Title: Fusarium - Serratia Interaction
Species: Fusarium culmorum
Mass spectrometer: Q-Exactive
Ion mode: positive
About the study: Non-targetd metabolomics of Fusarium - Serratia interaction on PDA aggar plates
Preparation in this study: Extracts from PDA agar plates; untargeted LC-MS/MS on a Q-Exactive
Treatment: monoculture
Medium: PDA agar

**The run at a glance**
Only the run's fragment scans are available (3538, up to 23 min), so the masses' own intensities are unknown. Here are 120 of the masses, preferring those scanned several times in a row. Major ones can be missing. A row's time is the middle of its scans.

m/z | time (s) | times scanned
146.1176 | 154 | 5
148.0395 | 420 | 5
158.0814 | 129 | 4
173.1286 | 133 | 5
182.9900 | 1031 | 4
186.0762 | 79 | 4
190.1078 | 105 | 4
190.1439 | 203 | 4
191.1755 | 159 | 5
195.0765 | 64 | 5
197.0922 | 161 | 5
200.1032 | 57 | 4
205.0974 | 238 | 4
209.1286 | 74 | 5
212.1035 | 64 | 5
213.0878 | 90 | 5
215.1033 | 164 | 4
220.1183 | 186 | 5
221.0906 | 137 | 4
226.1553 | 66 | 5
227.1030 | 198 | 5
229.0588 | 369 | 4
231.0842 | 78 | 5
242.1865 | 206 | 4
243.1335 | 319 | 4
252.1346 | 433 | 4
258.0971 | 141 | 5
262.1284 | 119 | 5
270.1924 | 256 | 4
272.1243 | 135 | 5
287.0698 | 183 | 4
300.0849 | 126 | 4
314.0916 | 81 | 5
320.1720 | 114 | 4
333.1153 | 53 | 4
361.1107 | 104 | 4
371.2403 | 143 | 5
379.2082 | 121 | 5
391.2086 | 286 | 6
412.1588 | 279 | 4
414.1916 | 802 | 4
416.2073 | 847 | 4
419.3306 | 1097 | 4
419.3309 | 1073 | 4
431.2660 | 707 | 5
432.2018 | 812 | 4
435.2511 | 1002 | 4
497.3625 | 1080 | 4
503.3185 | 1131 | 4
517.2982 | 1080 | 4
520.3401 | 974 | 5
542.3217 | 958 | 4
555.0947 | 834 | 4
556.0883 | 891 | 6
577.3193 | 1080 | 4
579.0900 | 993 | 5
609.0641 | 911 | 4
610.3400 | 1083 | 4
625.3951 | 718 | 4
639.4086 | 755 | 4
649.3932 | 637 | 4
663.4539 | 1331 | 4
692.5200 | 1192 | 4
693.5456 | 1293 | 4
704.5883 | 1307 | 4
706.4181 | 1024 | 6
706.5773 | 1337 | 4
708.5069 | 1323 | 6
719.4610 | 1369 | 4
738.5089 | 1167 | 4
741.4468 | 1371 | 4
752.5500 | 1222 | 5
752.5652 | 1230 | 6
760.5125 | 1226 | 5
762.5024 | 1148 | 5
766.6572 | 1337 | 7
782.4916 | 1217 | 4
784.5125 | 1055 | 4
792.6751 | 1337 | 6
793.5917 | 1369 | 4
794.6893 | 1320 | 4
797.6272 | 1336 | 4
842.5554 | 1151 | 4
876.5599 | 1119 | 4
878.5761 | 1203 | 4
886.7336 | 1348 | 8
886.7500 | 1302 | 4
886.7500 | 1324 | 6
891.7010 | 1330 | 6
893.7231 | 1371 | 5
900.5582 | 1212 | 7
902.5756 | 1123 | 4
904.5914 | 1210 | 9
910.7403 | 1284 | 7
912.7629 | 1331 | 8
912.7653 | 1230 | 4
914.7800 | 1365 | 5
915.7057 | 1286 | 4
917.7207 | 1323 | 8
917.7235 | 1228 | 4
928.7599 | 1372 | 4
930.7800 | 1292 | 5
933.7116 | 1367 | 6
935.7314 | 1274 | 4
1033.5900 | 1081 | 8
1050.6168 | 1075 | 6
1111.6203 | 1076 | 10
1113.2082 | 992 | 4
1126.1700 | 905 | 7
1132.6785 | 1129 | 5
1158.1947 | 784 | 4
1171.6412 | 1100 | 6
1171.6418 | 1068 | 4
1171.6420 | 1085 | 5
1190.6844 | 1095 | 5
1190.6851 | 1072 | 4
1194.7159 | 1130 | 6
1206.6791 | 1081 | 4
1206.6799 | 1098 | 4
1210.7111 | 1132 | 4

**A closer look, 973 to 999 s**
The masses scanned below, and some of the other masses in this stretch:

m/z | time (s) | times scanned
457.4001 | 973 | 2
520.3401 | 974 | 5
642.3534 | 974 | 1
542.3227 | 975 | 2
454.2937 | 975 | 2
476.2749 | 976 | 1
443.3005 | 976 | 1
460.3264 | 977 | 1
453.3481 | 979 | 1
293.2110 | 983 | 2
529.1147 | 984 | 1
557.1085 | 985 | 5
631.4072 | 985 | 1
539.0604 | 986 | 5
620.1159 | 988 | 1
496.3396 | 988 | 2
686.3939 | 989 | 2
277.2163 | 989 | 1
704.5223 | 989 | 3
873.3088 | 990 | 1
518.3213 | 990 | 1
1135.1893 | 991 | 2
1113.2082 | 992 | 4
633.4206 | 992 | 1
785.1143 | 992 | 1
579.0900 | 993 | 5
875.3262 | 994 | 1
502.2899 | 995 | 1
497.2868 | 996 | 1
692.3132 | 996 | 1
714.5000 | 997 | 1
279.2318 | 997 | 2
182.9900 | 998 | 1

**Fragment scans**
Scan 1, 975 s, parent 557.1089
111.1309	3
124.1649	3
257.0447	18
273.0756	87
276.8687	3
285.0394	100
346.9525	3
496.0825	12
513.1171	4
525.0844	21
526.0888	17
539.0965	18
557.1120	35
Likely formula C30H20O11 ([M+H]+, ion C30H21O11+). Estimated probability 0.88.
Assigned peaks:
- m/z 257.0447 C14H9O5+
- m/z 273.0756 C15H13O5+
- m/z 285.0394 C15H9O6+
- m/z 513.1171 C29H21O9+ (loss of CO2)
- m/z 525.0844 C29H17O10+ (loss of CH4O)
- m/z 526.0888 C29H18O10+•
- m/z 539.0965 C30H19O10+ (loss of H2O)
- m/z 557.1120 C30H21O11+ precursor

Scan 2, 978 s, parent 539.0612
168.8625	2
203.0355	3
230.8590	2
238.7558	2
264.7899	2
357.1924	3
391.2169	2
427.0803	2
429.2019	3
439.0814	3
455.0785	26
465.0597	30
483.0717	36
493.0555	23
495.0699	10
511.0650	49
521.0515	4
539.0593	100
Mass differences fit CO to 511.0650, CO2 to 495.0699, CH2O2 to 493.0555, C2H2O3 to 465.0597.

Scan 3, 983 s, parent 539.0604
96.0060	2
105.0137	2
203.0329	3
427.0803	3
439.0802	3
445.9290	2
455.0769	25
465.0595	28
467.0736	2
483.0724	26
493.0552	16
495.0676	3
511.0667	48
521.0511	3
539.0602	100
Ranked ion formulas (unconfirmed): C27H16NaO11+, score 0.11. Mass differences fit CO to 511.0667, CH2O2 to 493.0552, C2H2O3 to 465.0595.

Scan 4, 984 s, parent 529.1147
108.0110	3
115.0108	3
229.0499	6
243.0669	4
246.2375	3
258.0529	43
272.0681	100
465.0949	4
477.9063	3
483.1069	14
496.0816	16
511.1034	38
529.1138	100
Likely formula C29H20O10 ([M+H]+, ion C29H21O10+). Estimated probability 0.97. Class: Naphthopyrans.
Candidates for C29H20O10 [M+H]+, with the chance of each:
- Ustilaginoidin P, Cc1cc(O)c2c(O)c3c(O)cc(=O)c(-c4c(=O)cc(O)c5c(O)c6c(O)c(C)c(C)oc6cc45)c3cc2o1 (12%)
- none of these (88%)
Assigned peaks:
- m/z 229.0499 C13H9O4+
- m/z 258.0529 C14H10O5+•
- m/z 272.0681 C15H12O5+•
- m/z 465.0949 C28H17O7+ (loss of CH2O2 + H2O)
- m/z 483.1069 C28H19O8+ (loss of CH2O2)
- m/z 496.0816 C28H16O9+•
- m/z 511.1034 C29H19O9+ (loss of H2O)
- m/z 529.1138 C29H21O10+ precursor

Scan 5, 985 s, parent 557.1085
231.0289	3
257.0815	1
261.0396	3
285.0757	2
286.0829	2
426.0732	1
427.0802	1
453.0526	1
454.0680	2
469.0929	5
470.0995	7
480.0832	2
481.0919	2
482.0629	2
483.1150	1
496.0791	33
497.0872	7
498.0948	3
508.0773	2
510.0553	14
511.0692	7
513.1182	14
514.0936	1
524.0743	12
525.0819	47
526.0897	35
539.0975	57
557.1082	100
The ion is C30H21O11+. Estimated probability 0.91.
Assigned peaks:
- m/z 231.0289 C12H7O5+
- m/z 261.0396 C13H9O6+
- m/z 469.0929 C27H17O8+ (loss of C3H4O3)
- m/z 470.0995 C27H18O8+•
- m/z 496.0791 C28H16O9+•
- m/z 497.0872 C28H17O9+ (loss of C2H4O2)
- m/z 513.1182 C29H21O9+ (loss of CO2)
- m/z 524.0743 C29H16O10+•
- m/z 525.0819 C29H17O10+ (loss of CH4O)
- m/z 526.0897 C29H18O10+•
- m/z 539.0975 C30H19O10+ (loss of H2O)
- m/z 557.1082 C30H21O11+ precursor

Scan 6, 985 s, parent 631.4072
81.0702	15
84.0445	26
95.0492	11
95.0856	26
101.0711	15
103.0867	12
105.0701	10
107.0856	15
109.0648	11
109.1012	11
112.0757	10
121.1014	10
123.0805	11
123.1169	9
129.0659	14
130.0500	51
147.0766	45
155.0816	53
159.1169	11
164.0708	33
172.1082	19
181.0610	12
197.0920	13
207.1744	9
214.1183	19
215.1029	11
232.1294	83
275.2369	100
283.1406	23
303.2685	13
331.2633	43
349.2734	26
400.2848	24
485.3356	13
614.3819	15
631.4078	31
Likely formula C34H54N4O7 ([M+H]+, ion C34H55N4O7+). Estimated probability 0.95.
Candidates for C34H54N4O7 [M+H]+, with the chance of each:
- C=C1NC(=O)C(C)C(CCC(C)C(=O)C=CC(C)=CCCC(C)CCCC)OC(=O)C(CCC(N)=O)NC(=O)C(C)CNC1=O (in silico) (13%)
- none of these (87%)
Assigned peaks:
- m/z 81.0702 C6H9+
- m/z 84.0445 C4H6NO+
- m/z 95.0492 C6H7O+
- m/z 95.0856 C7H11+
- m/z 101.0711 C4H9N2O+
- m/z 103.0867 C4H11N2O+
- m/z 105.0701 C8H9+
- m/z 107.0856 C8H11+
- m/z 109.0648 C7H9O+
- m/z 109.1012 C8H13+
- m/z 112.0757 C6H10NO+
- m/z 121.1014 C9H13+
- m/z 123.0805 C8H11O+
- m/z 123.1169 C9H15+
- m/z 129.0659 C5H9N2O2+
- m/z 130.0500 C5H8NO3+
- m/z 147.0766 C5H11N2O3+
- m/z 155.0816 C7H11N2O2+
- m/z 159.1169 C12H15+
- m/z 164.0708 C9H10NO2+
- m/z 172.1082 C7H14N3O2+
- m/z 181.0610 C8H9N2O3+
- m/z 197.0920 C9H13N2O3+
- m/z 207.1744 C14H23O+
- m/z 214.1183 C9H16N3O3+
- m/z 215.1029 C9H15N2O4+
- m/z 232.1294 C9H18N3O4+
- m/z 275.2369 C19H31O+
- m/z 283.1406 C12H19N4O4+
- m/z 303.2685 C21H35O+
- m/z 331.2633 C22H35O2+
- m/z 349.2734 C22H37O3+
- m/z 400.2848 C25H38NO3+
- m/z 614.3819 C34H52N3O7+ (loss of NH3)
- m/z 631.4078 C34H55N4O7+ precursor

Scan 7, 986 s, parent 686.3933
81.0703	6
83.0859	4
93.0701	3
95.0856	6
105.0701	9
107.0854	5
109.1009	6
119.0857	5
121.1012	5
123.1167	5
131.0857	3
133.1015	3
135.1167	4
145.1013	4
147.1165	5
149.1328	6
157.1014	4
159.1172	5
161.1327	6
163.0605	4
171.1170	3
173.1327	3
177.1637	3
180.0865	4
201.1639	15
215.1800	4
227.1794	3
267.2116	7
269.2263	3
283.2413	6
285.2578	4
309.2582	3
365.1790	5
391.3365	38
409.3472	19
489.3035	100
Likely formula C35H56O10S ([M+NH4]+, ion C35H60NO10S+). Estimated probability 0.73.
Assigned peaks:
- m/z 81.0703 C6H9+
- m/z 95.0856 C7H11+
- m/z 105.0701 C8H9+
- m/z 107.0854 C8H11+
- m/z 109.1009 C8H13+
- m/z 119.0857 C9H11+
- m/z 121.1012 C9H13+
- m/z 123.1167 C9H15+
- m/z 145.1013 C11H13+
- m/z 147.1165 C11H15+
- m/z 149.1328 C11H17+
- m/z 157.1014 C12H13+
- m/z 159.1172 C12H15+
- m/z 161.1327 C12H17+
- m/z 163.0605 C6H11O5+
- m/z 201.1639 C15H21+
- m/z 267.2116 C20H27+
- m/z 283.2413 C21H31+
- m/z 391.3365 C29H43+
- m/z 409.3472 C29H45O+

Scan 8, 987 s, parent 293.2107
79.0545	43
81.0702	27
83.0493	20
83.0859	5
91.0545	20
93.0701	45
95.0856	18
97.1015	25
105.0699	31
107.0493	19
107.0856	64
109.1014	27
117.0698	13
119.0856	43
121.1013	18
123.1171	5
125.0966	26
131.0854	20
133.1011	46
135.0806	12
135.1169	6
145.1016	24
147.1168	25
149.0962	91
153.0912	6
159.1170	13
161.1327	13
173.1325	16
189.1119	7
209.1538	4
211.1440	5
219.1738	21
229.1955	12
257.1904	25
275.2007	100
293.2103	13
The ion is C18H29O3+. Estimated probability 1.00. Class: Fatty Acyls.
Assigned peaks:
- m/z 79.0545 C6H7+
- m/z 81.0702 C6H9+
- m/z 83.0493 C5H7O+
- m/z 83.0859 C6H11+
- m/z 91.0545 C7H7+
- m/z 93.0701 C7H9+
- m/z 95.0856 C7H11+
- m/z 97.1015 C7H13+
- m/z 105.0699 C8H9+
- m/z 107.0493 C7H7O+
- m/z 107.0856 C8H11+
- m/z 109.1014 C8H13+
- m/z 117.0698 C9H9+
- m/z 119.0856 C9H11+
- m/z 121.1013 C9H13+
- m/z 123.1171 C9H15+
- m/z 125.0966 C8H13O+
- m/z 131.0854 C10H11+
- m/z 133.1011 C10H13+
- m/z 135.0806 C9H11O+
- m/z 135.1169 C10H15+
- m/z 145.1016 C11H13+
- m/z 147.1168 C11H15+
- m/z 149.0962 C10H13O+
- m/z 153.0912 C9H13O2+
- m/z 159.1170 C12H15+
- m/z 161.1327 C12H17+
- m/z 173.1325 C13H17+
- m/z 209.1538 C13H21O2+ (loss of C5H8O)
- m/z 219.1738 C15H23O+ (loss of C3H6O2)
- m/z 229.1955 C17H25+ (loss of CH2O2 + H2O)
- m/z 257.1904 C18H25O+ (loss of 2 H2O)
- m/z 275.2007 C18H27O2+ (loss of H2O)
- m/z 293.2103 C18H29O3+ precursor

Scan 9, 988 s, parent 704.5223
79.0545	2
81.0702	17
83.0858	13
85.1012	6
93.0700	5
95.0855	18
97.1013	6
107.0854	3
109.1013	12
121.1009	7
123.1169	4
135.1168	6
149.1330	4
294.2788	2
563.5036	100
phosphatidylethanolamine; PE 33:1; C38H74NO8P; [M+H]+. Only the total of carbons and double bonds is known.
Assigned peaks:
- m/z 81.0702 C6H9+
- m/z 83.0858 C6H11+
- m/z 85.1012 C6H13+
- m/z 93.0700 C7H9+
- m/z 95.0855 C7H11+
- m/z 97.1013 C7H13+
- m/z 109.1013 C8H13+
- m/z 121.1009 C9H13+
- m/z 123.1169 C9H15+
- m/z 135.1168 C10H15+
- m/z 563.5036 C36H67O4+

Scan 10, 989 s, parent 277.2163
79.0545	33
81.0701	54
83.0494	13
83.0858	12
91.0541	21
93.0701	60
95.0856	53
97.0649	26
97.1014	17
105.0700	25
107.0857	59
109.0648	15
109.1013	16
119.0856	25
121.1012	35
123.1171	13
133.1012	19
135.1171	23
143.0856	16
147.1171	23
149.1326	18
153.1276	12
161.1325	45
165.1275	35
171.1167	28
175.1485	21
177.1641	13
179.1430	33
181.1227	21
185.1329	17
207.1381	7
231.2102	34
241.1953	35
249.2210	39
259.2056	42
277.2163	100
The ion is C18H29O2+. Estimated probability 1.00.
Assigned peaks:
- m/z 79.0545 C6H7+
- m/z 81.0701 C6H9+
- m/z 83.0494 C5H7O+
- m/z 83.0858 C6H11+
- m/z 91.0541 C7H7+
- m/z 93.0701 C7H9+
- m/z 95.0856 C7H11+
- m/z 97.0649 C6H9O+
- m/z 97.1014 C7H13+
- m/z 105.0700 C8H9+
- m/z 107.0857 C8H11+
- m/z 109.0648 C7H9O+
- m/z 109.1013 C8H13+
- m/z 119.0856 C9H11+
- m/z 121.1012 C9H13+
- m/z 123.1171 C9H15+
- m/z 133.1012 C10H13+
- m/z 135.1171 C10H15+
- m/z 143.0856 C11H11+
- m/z 147.1171 C11H15+
- m/z 149.1326 C11H17+
- m/z 153.1276 C10H17O+
- m/z 161.1325 C12H17+
- m/z 165.1275 C11H17O+
- m/z 175.1485 C13H19+
- m/z 177.1641 C13H21+
- m/z 179.1430 C12H19O+ (loss of C6H10O)
- m/z 181.1227 C11H17O2+ (loss of C7H12)
- m/z 207.1381 C13H19O2+ (loss of C5H10)
- m/z 231.2102 C17H27+ (loss of CH2O2)
- m/z 241.1953 C18H25+ (loss of 2 H2O)
- m/z 249.2210 C17H29O+ (loss of CO)
- m/z 259.2056 C18H27O+ (loss of H2O)
- m/z 277.2163 C18H29O2+ precursor

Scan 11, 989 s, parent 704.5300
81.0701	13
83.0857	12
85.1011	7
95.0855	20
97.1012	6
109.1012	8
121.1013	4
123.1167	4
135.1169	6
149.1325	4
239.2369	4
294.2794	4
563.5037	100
Ranked ion formulas (unconfirmed): C38H74NO10+, score 0.81. If C38H74NO10+: fragment formulas: 563.5037 C36H67O4+, 135.1169 C10H15+, 123.1167 C9H15+, 121.1013 C9H13+, 109.1012 C8H13+, 97.1012 C7H13+, 95.0855 C7H11+, 85.1011 C6H13+, 83.0857 C6H11+, 81.0701 C6H9+.

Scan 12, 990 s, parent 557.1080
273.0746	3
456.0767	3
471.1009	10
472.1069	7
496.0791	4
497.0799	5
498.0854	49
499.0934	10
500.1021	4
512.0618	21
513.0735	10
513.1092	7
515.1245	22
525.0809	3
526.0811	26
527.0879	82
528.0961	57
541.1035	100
Tentative composition C30H21O11+. A better scan would help confirm this. Some main peaks are unassigned, so the spectrum may be mixed.

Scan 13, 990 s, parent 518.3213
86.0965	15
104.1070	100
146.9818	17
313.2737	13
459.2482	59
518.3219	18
Lipid LPC 16:0 (C24H50NO7P, [M+Na]+), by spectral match. Branching and the place of the chain on the backbone are not determined. Compound class: lysophosphatidylcholine.
Assigned peaks:
- m/z 86.0965 C5H12N+
- m/z 104.1070 C5H14NO+
- m/z 146.9818 C2H5NaO4P+
- m/z 313.2737 C19H37O3+
- m/z 459.2482 C21H41NaO7P+ (loss of C3H9N)
- m/z 518.3219 C24H50NNaO7P+ precursor

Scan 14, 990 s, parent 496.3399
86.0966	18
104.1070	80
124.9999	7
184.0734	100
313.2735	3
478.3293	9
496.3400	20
Appears at about the same time as scan 13, and together they fit one molecule, C24H50NO7P, as [M+Na]+ there and [M+H]+ here. LPC 16:0, C24H50NO7P, [M+H]+; lysophosphatidylcholine by its class-specific fragments.
Assigned peaks:
- m/z 86.0966 C5H12N+
- m/z 104.1070 C5H14NO+
- m/z 124.9999 C2H6O4P+
- m/z 184.0734 C5H15NO4P+
- m/z 478.3293 C24H49NO6P+ (loss of H2O)
- m/z 496.3400 C24H51NO7P+ precursor

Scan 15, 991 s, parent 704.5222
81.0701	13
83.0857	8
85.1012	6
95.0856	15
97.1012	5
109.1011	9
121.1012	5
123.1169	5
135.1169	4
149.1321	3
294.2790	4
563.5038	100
[M+H]+ of PE 33:1, C38H74NO8P (rule-based lipid annotation).
Assigned peaks:
- m/z 81.0701 C6H9+
- m/z 83.0857 C6H11+
- m/z 85.1012 C6H13+
- m/z 95.0856 C7H11+
- m/z 97.1012 C7H13+
- m/z 109.1011 C8H13+
- m/z 121.1012 C9H13+
- m/z 123.1169 C9H15+
- m/z 135.1169 C10H15+
- m/z 563.5038 C36H67O4+

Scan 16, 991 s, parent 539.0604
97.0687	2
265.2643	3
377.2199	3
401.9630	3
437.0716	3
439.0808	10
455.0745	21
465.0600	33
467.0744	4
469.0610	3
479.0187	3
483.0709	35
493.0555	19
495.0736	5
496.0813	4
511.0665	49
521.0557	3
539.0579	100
Mass differences fit CO to 511.0665, CH2O2 to 493.0555, C2H2O3 to 465.0600.

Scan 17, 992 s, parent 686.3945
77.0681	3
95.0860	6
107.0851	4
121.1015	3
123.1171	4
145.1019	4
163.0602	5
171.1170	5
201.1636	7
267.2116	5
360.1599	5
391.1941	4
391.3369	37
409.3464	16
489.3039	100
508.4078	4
Likely formula C35H56O10S ([M+NH4]+, ion C35H60NO10S+). Estimated probability 0.72.
Assigned peaks:
- m/z 95.0860 C7H11+
- m/z 123.1171 C9H15+
- m/z 163.0602 C6H11O5+
- m/z 171.1170 C13H15+
- m/z 201.1636 C15H21+
- m/z 267.2116 C20H27+
- m/z 360.1599 C23H22NO3+
- m/z 391.1941 C22H31O4S+
- m/z 391.3369 C29H43+
- m/z 409.3464 C29H45O+

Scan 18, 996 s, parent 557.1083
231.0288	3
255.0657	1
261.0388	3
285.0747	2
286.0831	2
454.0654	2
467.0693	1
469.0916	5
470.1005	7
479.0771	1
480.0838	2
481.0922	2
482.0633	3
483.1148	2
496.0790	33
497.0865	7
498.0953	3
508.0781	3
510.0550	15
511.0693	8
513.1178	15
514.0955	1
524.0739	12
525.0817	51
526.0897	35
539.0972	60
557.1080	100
The ion is C30H21O11+. Estimated probability 0.91.
Assigned peaks:
- m/z 231.0288 C12H7O5+
- m/z 261.0388 C13H9O6+
- m/z 469.0916 C27H17O8+ (loss of C3H4O3)
- m/z 470.1005 C27H18O8+•
- m/z 496.0790 C28H16O9+•
- m/z 497.0865 C28H17O9+ (loss of C2H4O2)
- m/z 513.1178 C29H21O9+ (loss of CO2)
- m/z 524.0739 C29H16O10+•
- m/z 525.0817 C29H17O10+ (loss of CH4O)
- m/z 526.0897 C29H18O10+•
- m/z 539.0972 C30H19O10+ (loss of H2O)
- m/z 557.1080 C30H21O11+ precursor

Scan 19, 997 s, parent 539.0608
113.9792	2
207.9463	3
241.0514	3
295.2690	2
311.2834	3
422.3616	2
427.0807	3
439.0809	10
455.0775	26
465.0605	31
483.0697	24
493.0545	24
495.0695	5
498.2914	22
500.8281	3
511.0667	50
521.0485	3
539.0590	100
Ranked ion formulas (unconfirmed): C29H20BrN2O4+, score 0.12; C27H16NaO11+, score 0.11. Mass differences fit CO to 511.0667, CO2 to 495.0695, CH2O2 to 493.0545, C2H2O3 to 465.0605.

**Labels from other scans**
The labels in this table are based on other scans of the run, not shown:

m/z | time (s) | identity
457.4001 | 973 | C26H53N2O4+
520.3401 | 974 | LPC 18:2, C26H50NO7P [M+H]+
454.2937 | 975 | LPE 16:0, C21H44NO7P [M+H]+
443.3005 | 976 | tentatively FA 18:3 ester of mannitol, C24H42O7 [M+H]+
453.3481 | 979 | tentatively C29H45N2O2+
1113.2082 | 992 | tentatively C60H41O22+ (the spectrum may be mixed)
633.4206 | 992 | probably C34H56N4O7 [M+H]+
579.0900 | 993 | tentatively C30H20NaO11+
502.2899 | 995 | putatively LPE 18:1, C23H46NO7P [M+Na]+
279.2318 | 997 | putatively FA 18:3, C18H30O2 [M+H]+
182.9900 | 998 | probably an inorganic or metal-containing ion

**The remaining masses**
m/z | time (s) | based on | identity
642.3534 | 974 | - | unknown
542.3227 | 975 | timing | probably [M+Na]+ of the molecule that gives 520.3401 (LPC 18:2)
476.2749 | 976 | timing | probably [M+Na]+ of the molecule that gives 454.2937 (LPE 16:0)
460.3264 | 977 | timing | probably [M+NH4]+ of the molecule that gives 443.3005 (tentatively FA 18:3 ester of mannitol)
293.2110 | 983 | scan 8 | C18H29O3+
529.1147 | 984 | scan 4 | probably C29H20O10 [M+H]+
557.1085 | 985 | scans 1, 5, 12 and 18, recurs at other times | probably C30H20O11 [M+H]+ (perhaps background, or a peak's tail)
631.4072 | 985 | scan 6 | probably C34H54N4O7 [M+H]+
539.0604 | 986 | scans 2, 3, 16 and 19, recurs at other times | unknown (perhaps background, or a peak's tail)
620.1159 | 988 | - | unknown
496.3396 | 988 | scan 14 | LPC 16:0, C24H50NO7P [M+H]+
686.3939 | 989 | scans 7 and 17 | probably C35H56O10S [M+NH4]+
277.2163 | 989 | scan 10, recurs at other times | C18H29O2+ (perhaps background, or a peak's tail)
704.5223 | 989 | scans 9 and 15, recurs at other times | PE 33:1, C38H74NO8P [M+H]+ (perhaps background, or a peak's tail)
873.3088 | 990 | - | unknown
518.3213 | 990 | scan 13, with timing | probably [M+Na]+ of the molecule that gives 496.3396 (LPC 16:0)
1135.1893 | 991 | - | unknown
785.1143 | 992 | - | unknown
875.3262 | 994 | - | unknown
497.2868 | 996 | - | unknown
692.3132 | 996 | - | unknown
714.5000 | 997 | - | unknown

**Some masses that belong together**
- At 974 s, 2 masses probably come from one molecule, LPC 18:2 (C26H50NO7P): 520.3401 [M+H]+ and 542.3227 [M+Na]+.
- At 975 s, 2 masses probably come from one molecule, LPE 16:0 (C21H44NO7P): 454.2937 [M+H]+ and 476.2749 [M+Na]+.
- At 976 s, 2 masses probably come from one molecule, tentatively FA 18:3 ester of mannitol (C24H42O7): 443.3005 [M+H]+ and 460.3264 [M+NH4]+.
- At 988 s, 2 masses probably come from one molecule, LPC 16:0 (C24H50NO7P): 496.3396 [M+H]+ and 518.3213 [M+Na]+.